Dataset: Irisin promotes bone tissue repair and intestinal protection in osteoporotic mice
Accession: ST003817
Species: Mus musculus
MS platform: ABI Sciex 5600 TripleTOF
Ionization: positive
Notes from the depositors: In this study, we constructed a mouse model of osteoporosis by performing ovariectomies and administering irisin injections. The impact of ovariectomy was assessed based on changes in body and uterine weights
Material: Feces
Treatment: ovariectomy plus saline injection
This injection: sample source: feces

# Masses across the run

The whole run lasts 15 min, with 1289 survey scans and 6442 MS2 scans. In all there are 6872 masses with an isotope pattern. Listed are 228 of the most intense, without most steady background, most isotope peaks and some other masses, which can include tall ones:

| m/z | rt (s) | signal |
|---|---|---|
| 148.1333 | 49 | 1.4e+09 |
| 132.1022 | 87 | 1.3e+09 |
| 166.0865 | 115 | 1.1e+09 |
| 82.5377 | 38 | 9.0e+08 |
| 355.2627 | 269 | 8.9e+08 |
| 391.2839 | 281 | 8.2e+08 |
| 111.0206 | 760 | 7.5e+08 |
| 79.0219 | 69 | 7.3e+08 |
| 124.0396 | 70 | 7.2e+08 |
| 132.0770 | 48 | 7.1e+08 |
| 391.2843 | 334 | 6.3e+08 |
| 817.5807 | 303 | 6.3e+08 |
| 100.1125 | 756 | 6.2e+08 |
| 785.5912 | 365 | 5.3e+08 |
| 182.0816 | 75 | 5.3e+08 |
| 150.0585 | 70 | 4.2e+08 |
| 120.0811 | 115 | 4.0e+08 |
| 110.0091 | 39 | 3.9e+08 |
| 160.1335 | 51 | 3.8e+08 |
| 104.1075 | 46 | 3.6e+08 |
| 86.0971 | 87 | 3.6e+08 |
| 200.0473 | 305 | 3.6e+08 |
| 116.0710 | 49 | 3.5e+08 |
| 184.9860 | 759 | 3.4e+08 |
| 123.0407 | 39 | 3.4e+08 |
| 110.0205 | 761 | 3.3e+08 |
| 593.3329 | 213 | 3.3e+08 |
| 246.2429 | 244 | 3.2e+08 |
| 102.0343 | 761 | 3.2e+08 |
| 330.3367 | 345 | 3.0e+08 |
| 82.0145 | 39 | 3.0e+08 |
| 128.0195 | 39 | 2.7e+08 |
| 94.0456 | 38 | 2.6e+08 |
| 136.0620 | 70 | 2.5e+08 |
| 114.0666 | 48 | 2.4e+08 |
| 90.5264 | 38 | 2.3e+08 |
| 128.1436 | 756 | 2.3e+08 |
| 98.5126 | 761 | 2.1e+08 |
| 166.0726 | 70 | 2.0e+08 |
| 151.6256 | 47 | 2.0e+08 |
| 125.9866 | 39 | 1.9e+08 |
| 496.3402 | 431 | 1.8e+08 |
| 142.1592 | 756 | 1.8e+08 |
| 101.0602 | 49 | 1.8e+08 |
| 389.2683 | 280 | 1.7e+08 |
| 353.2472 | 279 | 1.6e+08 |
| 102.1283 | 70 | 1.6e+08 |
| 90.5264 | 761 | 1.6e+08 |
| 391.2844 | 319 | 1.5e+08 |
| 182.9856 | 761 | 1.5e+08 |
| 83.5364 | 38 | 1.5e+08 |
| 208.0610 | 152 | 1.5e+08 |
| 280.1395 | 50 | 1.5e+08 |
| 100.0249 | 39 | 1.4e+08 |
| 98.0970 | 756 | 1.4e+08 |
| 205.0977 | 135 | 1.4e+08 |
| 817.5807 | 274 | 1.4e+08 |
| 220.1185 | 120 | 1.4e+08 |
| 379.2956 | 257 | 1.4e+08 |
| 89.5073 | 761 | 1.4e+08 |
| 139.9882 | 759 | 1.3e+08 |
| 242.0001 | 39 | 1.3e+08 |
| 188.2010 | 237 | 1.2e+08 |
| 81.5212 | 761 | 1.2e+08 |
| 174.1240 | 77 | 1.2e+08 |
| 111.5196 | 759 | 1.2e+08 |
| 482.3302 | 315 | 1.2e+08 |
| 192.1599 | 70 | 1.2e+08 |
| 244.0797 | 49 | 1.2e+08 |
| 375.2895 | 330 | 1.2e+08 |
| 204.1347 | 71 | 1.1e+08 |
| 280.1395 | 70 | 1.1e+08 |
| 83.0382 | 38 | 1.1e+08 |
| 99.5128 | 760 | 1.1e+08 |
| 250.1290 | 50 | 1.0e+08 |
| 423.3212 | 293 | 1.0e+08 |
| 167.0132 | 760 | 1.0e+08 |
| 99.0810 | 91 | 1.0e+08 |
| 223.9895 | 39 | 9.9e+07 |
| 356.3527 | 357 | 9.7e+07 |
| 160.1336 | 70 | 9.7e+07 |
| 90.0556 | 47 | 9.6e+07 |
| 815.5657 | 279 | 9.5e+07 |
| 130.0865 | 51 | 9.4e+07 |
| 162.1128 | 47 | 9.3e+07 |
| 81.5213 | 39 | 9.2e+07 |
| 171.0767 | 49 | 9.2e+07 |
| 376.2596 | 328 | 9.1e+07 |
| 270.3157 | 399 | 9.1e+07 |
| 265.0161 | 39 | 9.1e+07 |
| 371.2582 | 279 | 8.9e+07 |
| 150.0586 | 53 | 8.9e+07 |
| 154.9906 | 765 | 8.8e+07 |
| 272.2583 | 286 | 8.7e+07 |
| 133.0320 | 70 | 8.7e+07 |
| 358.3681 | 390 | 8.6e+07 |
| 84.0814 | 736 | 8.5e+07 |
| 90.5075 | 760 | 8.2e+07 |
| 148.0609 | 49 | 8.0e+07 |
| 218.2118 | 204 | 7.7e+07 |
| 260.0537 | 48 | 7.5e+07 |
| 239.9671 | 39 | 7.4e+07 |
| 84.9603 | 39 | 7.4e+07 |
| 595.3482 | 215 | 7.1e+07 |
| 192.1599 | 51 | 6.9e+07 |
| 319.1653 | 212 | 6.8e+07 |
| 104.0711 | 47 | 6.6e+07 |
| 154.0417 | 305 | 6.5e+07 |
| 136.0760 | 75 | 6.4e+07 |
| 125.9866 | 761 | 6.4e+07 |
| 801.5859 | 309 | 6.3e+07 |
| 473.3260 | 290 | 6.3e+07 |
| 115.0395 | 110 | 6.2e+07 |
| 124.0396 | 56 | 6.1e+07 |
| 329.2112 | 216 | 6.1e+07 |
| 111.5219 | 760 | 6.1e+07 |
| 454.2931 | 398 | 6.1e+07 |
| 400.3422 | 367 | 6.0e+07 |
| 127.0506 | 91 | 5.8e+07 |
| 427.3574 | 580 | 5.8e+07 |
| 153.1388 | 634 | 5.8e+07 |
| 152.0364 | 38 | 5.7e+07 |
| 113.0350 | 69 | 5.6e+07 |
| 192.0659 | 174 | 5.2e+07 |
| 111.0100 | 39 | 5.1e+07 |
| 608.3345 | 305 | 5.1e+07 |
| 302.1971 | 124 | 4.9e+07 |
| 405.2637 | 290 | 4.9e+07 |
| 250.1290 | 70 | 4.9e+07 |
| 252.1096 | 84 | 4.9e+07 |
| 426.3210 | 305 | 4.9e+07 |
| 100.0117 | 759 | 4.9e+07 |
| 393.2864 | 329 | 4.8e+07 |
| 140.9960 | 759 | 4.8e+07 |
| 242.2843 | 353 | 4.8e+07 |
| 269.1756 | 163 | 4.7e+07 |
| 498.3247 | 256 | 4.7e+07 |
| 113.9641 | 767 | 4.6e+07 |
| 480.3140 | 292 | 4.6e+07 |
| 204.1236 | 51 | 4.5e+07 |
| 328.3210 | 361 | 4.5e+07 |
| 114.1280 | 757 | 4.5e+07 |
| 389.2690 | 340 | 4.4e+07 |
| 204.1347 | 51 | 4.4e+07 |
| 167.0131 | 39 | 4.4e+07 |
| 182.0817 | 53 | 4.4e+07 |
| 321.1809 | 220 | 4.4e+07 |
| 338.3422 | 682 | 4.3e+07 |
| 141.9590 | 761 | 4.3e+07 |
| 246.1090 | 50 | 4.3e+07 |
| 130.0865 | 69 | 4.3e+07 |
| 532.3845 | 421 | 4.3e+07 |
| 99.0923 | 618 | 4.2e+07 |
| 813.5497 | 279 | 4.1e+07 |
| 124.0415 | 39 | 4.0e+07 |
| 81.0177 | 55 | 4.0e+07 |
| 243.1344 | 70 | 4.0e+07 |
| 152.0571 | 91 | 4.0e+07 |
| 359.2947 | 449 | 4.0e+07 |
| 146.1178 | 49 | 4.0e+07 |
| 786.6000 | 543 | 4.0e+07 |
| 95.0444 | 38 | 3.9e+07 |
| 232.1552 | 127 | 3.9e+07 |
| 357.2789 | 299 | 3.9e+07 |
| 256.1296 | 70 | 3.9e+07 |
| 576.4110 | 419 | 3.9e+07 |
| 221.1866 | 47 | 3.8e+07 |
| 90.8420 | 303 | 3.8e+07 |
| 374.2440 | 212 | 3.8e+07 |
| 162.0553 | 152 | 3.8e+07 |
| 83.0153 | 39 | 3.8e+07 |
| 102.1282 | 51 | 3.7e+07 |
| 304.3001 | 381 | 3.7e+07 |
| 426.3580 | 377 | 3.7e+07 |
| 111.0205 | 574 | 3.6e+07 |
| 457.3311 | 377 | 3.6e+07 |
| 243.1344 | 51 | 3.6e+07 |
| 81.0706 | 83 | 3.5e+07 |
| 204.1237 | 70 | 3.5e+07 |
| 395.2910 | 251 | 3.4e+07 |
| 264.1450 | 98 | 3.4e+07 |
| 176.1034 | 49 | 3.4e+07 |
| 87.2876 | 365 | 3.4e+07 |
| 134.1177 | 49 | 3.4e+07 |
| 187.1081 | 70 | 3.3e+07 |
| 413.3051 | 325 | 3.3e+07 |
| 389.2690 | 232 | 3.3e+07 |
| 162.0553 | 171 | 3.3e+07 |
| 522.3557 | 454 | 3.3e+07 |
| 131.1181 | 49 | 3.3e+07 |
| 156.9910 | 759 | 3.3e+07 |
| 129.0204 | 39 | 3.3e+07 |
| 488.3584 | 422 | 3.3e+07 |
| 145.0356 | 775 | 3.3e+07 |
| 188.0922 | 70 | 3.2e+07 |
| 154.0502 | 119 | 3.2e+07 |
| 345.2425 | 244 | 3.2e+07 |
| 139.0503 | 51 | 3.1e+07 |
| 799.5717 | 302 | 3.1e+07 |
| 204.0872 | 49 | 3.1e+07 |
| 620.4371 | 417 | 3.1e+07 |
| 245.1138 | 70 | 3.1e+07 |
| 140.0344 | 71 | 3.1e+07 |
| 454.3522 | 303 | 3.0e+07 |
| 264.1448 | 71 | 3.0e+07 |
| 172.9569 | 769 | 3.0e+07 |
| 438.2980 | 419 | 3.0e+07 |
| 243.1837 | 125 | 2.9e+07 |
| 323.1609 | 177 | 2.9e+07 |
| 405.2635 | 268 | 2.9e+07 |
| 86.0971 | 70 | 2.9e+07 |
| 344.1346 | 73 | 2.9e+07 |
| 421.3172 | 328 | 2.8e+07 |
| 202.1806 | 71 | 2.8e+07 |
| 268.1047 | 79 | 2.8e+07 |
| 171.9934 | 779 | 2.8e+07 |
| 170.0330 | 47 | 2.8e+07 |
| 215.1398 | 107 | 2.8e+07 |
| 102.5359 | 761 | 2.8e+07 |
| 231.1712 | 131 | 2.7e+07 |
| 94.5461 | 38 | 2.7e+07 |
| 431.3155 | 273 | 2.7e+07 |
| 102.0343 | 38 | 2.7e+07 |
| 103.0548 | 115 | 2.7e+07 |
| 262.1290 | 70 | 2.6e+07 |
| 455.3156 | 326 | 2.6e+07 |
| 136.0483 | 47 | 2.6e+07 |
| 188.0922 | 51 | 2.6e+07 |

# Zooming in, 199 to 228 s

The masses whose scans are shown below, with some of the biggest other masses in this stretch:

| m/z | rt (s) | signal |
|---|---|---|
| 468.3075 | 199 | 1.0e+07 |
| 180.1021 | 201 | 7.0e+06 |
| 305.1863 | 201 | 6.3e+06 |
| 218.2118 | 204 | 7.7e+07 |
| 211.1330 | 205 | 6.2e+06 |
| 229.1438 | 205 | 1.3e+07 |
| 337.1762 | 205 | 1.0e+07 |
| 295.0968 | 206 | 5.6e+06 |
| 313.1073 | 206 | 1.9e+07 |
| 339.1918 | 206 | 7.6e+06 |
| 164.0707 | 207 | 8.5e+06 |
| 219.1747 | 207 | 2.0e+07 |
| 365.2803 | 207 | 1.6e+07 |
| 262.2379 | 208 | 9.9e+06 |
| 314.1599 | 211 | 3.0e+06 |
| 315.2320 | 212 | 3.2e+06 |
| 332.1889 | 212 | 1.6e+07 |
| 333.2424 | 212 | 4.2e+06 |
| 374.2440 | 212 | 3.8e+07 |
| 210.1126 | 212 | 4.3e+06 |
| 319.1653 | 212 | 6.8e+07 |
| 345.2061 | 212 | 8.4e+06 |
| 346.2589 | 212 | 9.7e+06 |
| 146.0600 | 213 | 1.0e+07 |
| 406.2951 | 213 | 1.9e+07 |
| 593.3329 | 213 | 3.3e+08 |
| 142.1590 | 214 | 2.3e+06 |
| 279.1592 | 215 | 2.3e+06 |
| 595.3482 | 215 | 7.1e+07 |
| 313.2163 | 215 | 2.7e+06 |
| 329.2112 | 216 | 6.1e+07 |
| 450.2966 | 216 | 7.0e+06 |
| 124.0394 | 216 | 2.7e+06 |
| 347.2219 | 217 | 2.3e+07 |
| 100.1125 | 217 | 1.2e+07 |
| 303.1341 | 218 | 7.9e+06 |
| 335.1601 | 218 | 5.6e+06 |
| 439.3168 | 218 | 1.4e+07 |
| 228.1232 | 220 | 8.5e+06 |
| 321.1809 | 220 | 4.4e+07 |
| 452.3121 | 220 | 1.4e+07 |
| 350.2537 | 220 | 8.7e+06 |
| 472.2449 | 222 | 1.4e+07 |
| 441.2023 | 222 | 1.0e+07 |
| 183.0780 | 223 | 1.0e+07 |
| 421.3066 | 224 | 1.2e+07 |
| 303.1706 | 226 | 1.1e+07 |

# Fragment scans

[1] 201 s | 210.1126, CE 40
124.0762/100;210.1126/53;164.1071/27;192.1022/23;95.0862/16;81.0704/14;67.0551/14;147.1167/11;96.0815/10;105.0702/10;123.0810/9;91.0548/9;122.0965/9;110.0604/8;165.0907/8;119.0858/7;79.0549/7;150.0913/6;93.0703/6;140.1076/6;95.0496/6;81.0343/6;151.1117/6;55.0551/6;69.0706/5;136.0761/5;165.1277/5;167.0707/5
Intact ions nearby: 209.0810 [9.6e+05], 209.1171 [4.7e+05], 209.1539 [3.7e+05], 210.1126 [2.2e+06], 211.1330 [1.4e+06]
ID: Peaks explained: 192.1022 C11H14NO2+, 164.1071 C10H14NO+, 124.0762 C7H10NO+, 95.0862 C7H11+. C11H16NO3+; most likely C11H15NO3 as [M+H]+. No structure assigned.

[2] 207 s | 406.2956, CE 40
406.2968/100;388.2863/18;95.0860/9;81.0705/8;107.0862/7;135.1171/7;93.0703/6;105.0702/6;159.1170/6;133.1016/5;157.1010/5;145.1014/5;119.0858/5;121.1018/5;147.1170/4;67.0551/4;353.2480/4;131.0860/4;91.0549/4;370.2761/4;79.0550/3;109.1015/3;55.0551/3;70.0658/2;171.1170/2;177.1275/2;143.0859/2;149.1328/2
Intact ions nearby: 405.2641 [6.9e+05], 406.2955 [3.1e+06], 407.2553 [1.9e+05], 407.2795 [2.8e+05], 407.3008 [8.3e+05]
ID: Assigned product ions: 388.2863 C24H38NO3+, 107.0862 C8H11+, 95.0860 C7H11+, 81.0705 C6H9+. The ion is C24H40NO4+. Class: Steroids and steroid derivatives.

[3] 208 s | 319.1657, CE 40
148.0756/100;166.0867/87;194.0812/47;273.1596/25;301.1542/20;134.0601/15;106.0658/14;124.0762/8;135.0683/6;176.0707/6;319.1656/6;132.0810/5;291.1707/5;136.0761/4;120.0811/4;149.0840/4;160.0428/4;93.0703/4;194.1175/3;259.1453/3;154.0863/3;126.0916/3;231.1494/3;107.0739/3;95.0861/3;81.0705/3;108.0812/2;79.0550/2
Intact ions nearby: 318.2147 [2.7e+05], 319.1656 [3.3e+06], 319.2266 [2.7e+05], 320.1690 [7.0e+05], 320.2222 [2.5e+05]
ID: Assigned ions: 166.0867 C9H12NO2+, 148.0756 C9H10NO+. C17H23N2O4+; most likely C17H22N2O4 as [M+H]+. No structure assigned.

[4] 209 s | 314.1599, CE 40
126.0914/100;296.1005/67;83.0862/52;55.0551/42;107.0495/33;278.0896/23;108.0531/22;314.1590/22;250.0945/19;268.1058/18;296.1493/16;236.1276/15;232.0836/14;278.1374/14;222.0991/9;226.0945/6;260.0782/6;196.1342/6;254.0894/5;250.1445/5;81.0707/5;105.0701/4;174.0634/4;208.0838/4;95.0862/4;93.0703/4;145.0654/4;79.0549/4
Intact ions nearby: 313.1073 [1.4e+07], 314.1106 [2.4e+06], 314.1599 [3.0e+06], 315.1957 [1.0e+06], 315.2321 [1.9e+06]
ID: Fragments with one fitting formula: 107.0495 C7H7O+, 83.0862 C6H11+, 55.0551 C4H7+. The spectrum may be mixed.

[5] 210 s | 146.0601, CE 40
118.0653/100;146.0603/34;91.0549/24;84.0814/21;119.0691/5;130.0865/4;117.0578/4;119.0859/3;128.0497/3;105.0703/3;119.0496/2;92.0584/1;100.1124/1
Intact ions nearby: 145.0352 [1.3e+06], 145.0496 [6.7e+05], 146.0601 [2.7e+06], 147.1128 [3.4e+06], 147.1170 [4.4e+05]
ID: Assigned ions: 118.0653 C8H8N+, 91.0549 C7H7+. The ion is C9H8NO+.

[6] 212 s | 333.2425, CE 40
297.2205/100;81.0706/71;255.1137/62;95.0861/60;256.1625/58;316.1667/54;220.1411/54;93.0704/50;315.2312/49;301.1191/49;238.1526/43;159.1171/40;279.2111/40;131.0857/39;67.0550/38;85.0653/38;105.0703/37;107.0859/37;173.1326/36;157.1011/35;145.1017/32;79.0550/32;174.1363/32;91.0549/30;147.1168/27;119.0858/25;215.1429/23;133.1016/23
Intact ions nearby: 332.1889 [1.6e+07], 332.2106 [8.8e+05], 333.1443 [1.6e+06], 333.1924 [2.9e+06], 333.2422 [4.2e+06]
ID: Fragments: 279.2111 C21H27+, 159.1171 C12H15+, 131.0857 C10H11+, 95.0861 C7H11+, 93.0704 C7H9+, 81.0706 C6H9+. The ion is C21H33O3+. Class: Steroids and steroid derivatives. The spectrum may be mixed.
Ranked candidates for C21H32O3 [M+H]+:
Alfaxalone, CC(=O)C1CCC2C3CCC4CC(O)CCC4(C)C3C(=O)CC12C 0.28
17alpha-hydroxypregnenolone, CC(=O)C1(O)CCC2C3CC=C4CC(O)CCC4(C)C3CCC21C 0.04
oxymetholone, CC12CC(=CO)C(=O)CC1CCC1C2CCC2(C)C1CCC2(C)O 0.03
none of these 0.65

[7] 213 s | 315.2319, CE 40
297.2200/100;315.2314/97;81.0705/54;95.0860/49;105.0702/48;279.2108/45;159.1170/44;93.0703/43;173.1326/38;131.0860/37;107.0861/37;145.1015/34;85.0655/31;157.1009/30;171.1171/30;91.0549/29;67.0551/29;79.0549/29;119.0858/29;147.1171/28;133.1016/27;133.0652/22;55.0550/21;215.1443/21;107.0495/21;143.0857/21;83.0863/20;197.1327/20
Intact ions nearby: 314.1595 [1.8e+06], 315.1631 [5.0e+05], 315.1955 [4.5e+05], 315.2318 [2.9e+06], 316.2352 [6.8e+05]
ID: Losses from the precursor: 2 H2O to 279.2108. Fragments with one fitting formula: 159.1170 C12H15+, 105.0702 C8H9+, 95.0860 C7H11+, 93.0703 C7H9+, 81.0705 C6H9+.

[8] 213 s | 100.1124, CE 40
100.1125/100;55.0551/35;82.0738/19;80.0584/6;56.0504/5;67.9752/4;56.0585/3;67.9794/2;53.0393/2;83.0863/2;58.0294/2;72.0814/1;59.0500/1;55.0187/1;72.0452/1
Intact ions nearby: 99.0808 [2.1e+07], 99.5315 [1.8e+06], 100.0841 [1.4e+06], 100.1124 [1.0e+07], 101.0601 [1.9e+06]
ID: Fragment formulas: 56.0504 C3H6N+, 55.0551 C4H7+, 53.0393 C4H5+. C6H14N+; most likely C6H13N as [M+H]+. No structure assigned.
Ranked candidates for C6H13N [M+H]+:
Hexamethyleneimine, C1CCCNCC1 0.07
Cyclohexylamine, NC1CCCCC1 0.05
CC1CCCCN1 0.05
none of these 0.83

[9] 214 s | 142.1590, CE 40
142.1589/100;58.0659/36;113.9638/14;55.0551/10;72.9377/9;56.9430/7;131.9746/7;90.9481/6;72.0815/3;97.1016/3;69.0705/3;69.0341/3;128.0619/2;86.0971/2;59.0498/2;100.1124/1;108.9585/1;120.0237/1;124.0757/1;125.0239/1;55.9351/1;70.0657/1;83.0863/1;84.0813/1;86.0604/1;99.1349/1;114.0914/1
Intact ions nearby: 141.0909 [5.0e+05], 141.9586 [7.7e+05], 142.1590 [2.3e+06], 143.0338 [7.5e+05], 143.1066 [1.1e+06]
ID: Assigned ions: 97.1016 C7H13+, 72.0815 C4H10N+, 58.0659 C3H8N+, 55.0551 C4H7+. The ion is C9H20N+.

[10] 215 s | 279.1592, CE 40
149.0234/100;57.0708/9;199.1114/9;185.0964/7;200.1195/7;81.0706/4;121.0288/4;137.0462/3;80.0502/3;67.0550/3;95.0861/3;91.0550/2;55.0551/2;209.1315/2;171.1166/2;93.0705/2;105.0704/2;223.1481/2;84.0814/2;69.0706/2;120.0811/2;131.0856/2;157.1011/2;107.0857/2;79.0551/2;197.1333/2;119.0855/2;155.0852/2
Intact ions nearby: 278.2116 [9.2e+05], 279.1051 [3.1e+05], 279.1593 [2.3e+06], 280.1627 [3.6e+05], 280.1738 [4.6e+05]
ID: Assigned product ions: 149.0234 C8H5O3+, 121.0288 C7H5O2+, 95.0861 C7H11+, 81.0706 C6H9+, 67.0550 C5H7+, 57.0708 C4H9+. [M+H]+ of C16H22O4. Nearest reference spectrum Dibutyl phthalate, CCCCOC(=O)c1ccccc1C(=O)OCCCC; the fit is partial, so an isomer is as likely.

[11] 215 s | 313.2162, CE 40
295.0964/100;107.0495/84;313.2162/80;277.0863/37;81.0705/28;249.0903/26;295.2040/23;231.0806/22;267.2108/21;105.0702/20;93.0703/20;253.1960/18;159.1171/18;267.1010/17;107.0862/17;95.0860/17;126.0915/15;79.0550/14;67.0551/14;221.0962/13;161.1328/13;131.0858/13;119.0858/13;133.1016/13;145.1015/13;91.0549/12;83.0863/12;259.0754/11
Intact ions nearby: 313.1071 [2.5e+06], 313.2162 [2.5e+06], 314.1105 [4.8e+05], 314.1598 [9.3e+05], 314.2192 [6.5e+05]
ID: Assigned ions: 267.2108 C20H27+, 107.0495 C7H7O+, 105.0702 C8H9+, 81.0705 C6H9+. The ion is C21H29O2+. The spectrum may be mixed.
Ranked candidates:
Alfadolone, CC12CC(=O)C3C(CCC4CC(O)CCC43C)C1CCC2C(=O)CO as [M+H-2H2O]+ 0.08
Bezisterim, C#CC1(O)CCC2C3C(O)C=C4CC(O)CCC4(C)C3CCC21C as [M+H-H2O]+ 0.08
Dehydroepiandrosterone acetate, CC(=O)OC1CCC2(C)C(=CCC3C4CCC(=O)C4(C)CCC32)C1 as [M+H-H2O]+ 0.06
11alpha,12alpha-Epoxy-5beta-pregnane-3,20-dione, CC(=O)C1CCC2C3CCC4CC(=O)CCC4(C)C3C3OC3C12C as [M+H-H2O]+ 0.05
CC12CCC3C(CCC4CC(CC(=O)O)=CCC43C)C1CCC2=O as [M+H-H2O]+ 0.04
none of these 0.69

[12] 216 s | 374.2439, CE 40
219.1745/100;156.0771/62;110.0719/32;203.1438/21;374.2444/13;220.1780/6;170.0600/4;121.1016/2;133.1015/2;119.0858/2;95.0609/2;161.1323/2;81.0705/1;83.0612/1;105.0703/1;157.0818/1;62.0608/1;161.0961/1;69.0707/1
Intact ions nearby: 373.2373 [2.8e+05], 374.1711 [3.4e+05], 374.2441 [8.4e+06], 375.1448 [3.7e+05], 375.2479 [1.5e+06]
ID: Assigned product ions: 219.1745 C15H23O+, 156.0771 C6H10N3O2+, 110.0719 C5H8N3+. C21H32N3O3+; most likely C21H31N3O3 as [M+H]+. No structure assigned. Class: Carboxylic acids and derivatives.
Ranked candidates for C21H31N3O3 [M+H]+:
CC(C)(C)c1cc(CNC(Cc2cnc[nH]2)C(=O)O)cc(C(C)(C)C)c1O (in silico) 0.20
none of these 0.80

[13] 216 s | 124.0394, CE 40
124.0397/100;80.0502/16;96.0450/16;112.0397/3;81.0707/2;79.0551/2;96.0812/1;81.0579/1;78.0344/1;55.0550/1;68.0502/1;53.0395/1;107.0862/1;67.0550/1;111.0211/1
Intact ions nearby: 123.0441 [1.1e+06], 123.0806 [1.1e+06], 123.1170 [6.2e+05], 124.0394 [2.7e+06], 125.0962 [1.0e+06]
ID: Fragments: 96.0450 C5H6NO+, 80.0502 C5H6N+, 78.0344 C5H4N+, 68.0502 C4H6N+. Putatively nicotinic acid (C6H5NO2, [M+H]+): O=C(O)c1cccnc1 Could also be Isonicotinic acid (O=C(O)c1ccncc1).

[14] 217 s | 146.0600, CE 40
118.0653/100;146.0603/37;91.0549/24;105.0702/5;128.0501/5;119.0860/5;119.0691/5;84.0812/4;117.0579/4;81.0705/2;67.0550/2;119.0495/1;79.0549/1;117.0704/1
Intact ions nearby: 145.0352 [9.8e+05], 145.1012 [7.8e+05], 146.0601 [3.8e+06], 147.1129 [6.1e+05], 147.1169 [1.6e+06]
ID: Fragments: 128.0501 C9H6N+, 118.0653 C8H8N+, 91.0549 C7H7+. The ion is C9H8NO+.

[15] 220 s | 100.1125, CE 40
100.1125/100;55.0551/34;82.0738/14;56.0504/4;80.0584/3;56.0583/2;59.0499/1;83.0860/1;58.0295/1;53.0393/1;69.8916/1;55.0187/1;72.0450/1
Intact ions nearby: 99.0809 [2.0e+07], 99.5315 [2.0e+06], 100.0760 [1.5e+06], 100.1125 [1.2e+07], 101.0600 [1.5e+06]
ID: Fragments: 56.0504 C3H6N+, 55.0551 C4H7+. C6H14N+; most likely C6H13N as [M+H]+. No structure assigned.
Ranked candidates for C6H13N [M+H]+:
Hexamethyleneimine, C1CCCNCC1 0.07
Cyclohexylamine, NC1CCCCC1 0.05
CC1CCCCN1 0.05
none of these 0.83

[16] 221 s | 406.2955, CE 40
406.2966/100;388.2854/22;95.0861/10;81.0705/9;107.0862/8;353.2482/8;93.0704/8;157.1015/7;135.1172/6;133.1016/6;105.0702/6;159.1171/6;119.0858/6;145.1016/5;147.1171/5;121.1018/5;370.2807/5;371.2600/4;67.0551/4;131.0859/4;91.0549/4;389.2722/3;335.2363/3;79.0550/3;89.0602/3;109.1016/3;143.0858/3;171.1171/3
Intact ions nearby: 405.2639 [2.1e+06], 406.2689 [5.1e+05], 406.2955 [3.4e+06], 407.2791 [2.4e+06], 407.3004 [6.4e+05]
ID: Assigned product ions: 388.2854 C24H38NO3+, 95.0861 C7H11+. The ion is C24H40NO4+. Class: Steroids and steroid derivatives.

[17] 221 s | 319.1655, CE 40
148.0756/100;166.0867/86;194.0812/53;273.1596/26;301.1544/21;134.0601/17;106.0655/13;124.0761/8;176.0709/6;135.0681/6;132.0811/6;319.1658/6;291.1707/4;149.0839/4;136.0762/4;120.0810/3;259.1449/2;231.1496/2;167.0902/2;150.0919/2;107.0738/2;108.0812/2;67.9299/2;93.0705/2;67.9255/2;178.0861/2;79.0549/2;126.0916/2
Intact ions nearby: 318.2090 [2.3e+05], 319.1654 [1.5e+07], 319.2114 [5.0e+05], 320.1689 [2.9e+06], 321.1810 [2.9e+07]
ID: Fragment formulas: 273.1596 C16H21N2O2+, 194.0812 C10H12NO3+, 166.0867 C9H12NO2+, 148.0756 C9H10NO+. C17H23N2O4+; most likely C17H22N2O4 as [M+H]+. No structure assigned.

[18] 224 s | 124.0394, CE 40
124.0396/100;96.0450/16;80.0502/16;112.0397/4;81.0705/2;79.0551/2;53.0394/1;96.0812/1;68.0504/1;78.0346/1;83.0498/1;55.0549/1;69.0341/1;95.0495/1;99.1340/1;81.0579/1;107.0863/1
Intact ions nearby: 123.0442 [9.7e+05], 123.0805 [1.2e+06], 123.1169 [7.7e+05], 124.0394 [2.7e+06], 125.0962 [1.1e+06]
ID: Assigned ions: 96.0450 C5H6NO+, 80.0502 C5H6N+, 78.0346 C5H4N+, 68.0504 C4H6N+, 53.0394 C4H5+. Putatively nicotinic acid (C6H5NO2, [M+H]+): O=C(O)c1cccnc1 Ambiguous: Isonicotinic acid (O=C(O)c1ccncc1) fits too.

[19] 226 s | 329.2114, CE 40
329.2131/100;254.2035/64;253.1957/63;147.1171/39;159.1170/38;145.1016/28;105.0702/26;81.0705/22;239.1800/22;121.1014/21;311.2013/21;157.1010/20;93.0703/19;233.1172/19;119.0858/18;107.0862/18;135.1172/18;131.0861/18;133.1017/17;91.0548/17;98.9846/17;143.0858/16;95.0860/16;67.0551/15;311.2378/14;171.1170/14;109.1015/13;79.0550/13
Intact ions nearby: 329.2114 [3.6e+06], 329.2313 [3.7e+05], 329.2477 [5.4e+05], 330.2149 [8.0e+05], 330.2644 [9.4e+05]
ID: Peaks explained: 253.1957 C19H25+, 159.1170 C12H15+, 147.1171 C11H15+, 145.1016 C11H13+. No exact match. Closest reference: a known compound, CC1(C(=O)O)CCCC2(C)C1CCC13CC(CCC21)C1(CO)OC31 ([M+H-H2O]+ 317.2111), shifted by +12.0000 (+C). That gives C21H29O3+. The scaffold is a hypothesis.

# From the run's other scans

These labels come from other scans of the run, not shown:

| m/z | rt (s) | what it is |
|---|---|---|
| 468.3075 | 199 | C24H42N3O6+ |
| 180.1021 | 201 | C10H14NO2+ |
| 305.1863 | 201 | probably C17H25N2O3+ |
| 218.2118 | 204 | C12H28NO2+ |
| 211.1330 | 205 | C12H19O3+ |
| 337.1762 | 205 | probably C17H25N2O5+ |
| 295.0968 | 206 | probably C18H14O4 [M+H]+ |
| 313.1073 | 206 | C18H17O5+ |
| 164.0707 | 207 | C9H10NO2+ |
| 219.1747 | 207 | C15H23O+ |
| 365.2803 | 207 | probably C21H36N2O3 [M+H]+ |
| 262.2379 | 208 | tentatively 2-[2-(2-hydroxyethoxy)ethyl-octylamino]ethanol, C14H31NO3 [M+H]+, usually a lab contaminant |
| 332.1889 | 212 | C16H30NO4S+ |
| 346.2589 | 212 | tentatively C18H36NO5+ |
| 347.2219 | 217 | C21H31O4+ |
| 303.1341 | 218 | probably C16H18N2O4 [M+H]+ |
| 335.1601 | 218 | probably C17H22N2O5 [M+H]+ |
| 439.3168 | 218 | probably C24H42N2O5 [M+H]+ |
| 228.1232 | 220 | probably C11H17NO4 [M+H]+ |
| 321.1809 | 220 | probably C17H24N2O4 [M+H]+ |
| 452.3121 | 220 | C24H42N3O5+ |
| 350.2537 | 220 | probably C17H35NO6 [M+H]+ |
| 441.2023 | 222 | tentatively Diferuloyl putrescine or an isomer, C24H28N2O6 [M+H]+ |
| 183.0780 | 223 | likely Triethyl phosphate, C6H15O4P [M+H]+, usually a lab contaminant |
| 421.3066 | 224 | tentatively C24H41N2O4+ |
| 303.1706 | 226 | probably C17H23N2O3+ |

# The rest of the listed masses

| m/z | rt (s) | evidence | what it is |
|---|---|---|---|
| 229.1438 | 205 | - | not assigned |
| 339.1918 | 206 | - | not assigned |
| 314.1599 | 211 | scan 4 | not assigned |
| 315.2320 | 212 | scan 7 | not assigned |
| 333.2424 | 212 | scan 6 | C21H33O3+ (the spectrum may be mixed) |
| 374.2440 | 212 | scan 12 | probably C21H31N3O3 [M+H]+ |
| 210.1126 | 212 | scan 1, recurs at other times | probably C11H15NO3 [M+H]+ (perhaps background, or a peak's tail) |
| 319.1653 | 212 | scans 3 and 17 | probably C17H22N2O4 [M+H]+ |
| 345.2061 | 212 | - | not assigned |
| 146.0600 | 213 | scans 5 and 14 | C9H8NO+ |
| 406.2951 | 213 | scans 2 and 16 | C24H40NO4+ |
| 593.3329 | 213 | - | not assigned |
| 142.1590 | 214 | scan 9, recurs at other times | C9H20N+ (perhaps background, or a peak's tail) |
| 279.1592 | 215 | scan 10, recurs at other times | tentatively Dibutyl phthalate or an isomer, C16H22O4 [M+H]+, usually a lab contaminant (perhaps background, or a peak's tail) |
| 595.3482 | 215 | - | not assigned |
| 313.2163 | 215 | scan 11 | C21H29O2+ (the spectrum may be mixed) |
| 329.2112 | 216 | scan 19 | C21H29O3+ |
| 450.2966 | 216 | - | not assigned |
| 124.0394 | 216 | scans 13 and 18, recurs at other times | putatively nicotinic acid or an isomer, C6H5NO2 [M+H]+ (perhaps background, or a peak's tail) |
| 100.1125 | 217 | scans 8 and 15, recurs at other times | probably C6H13N [M+H]+ (perhaps background, or a peak's tail) |
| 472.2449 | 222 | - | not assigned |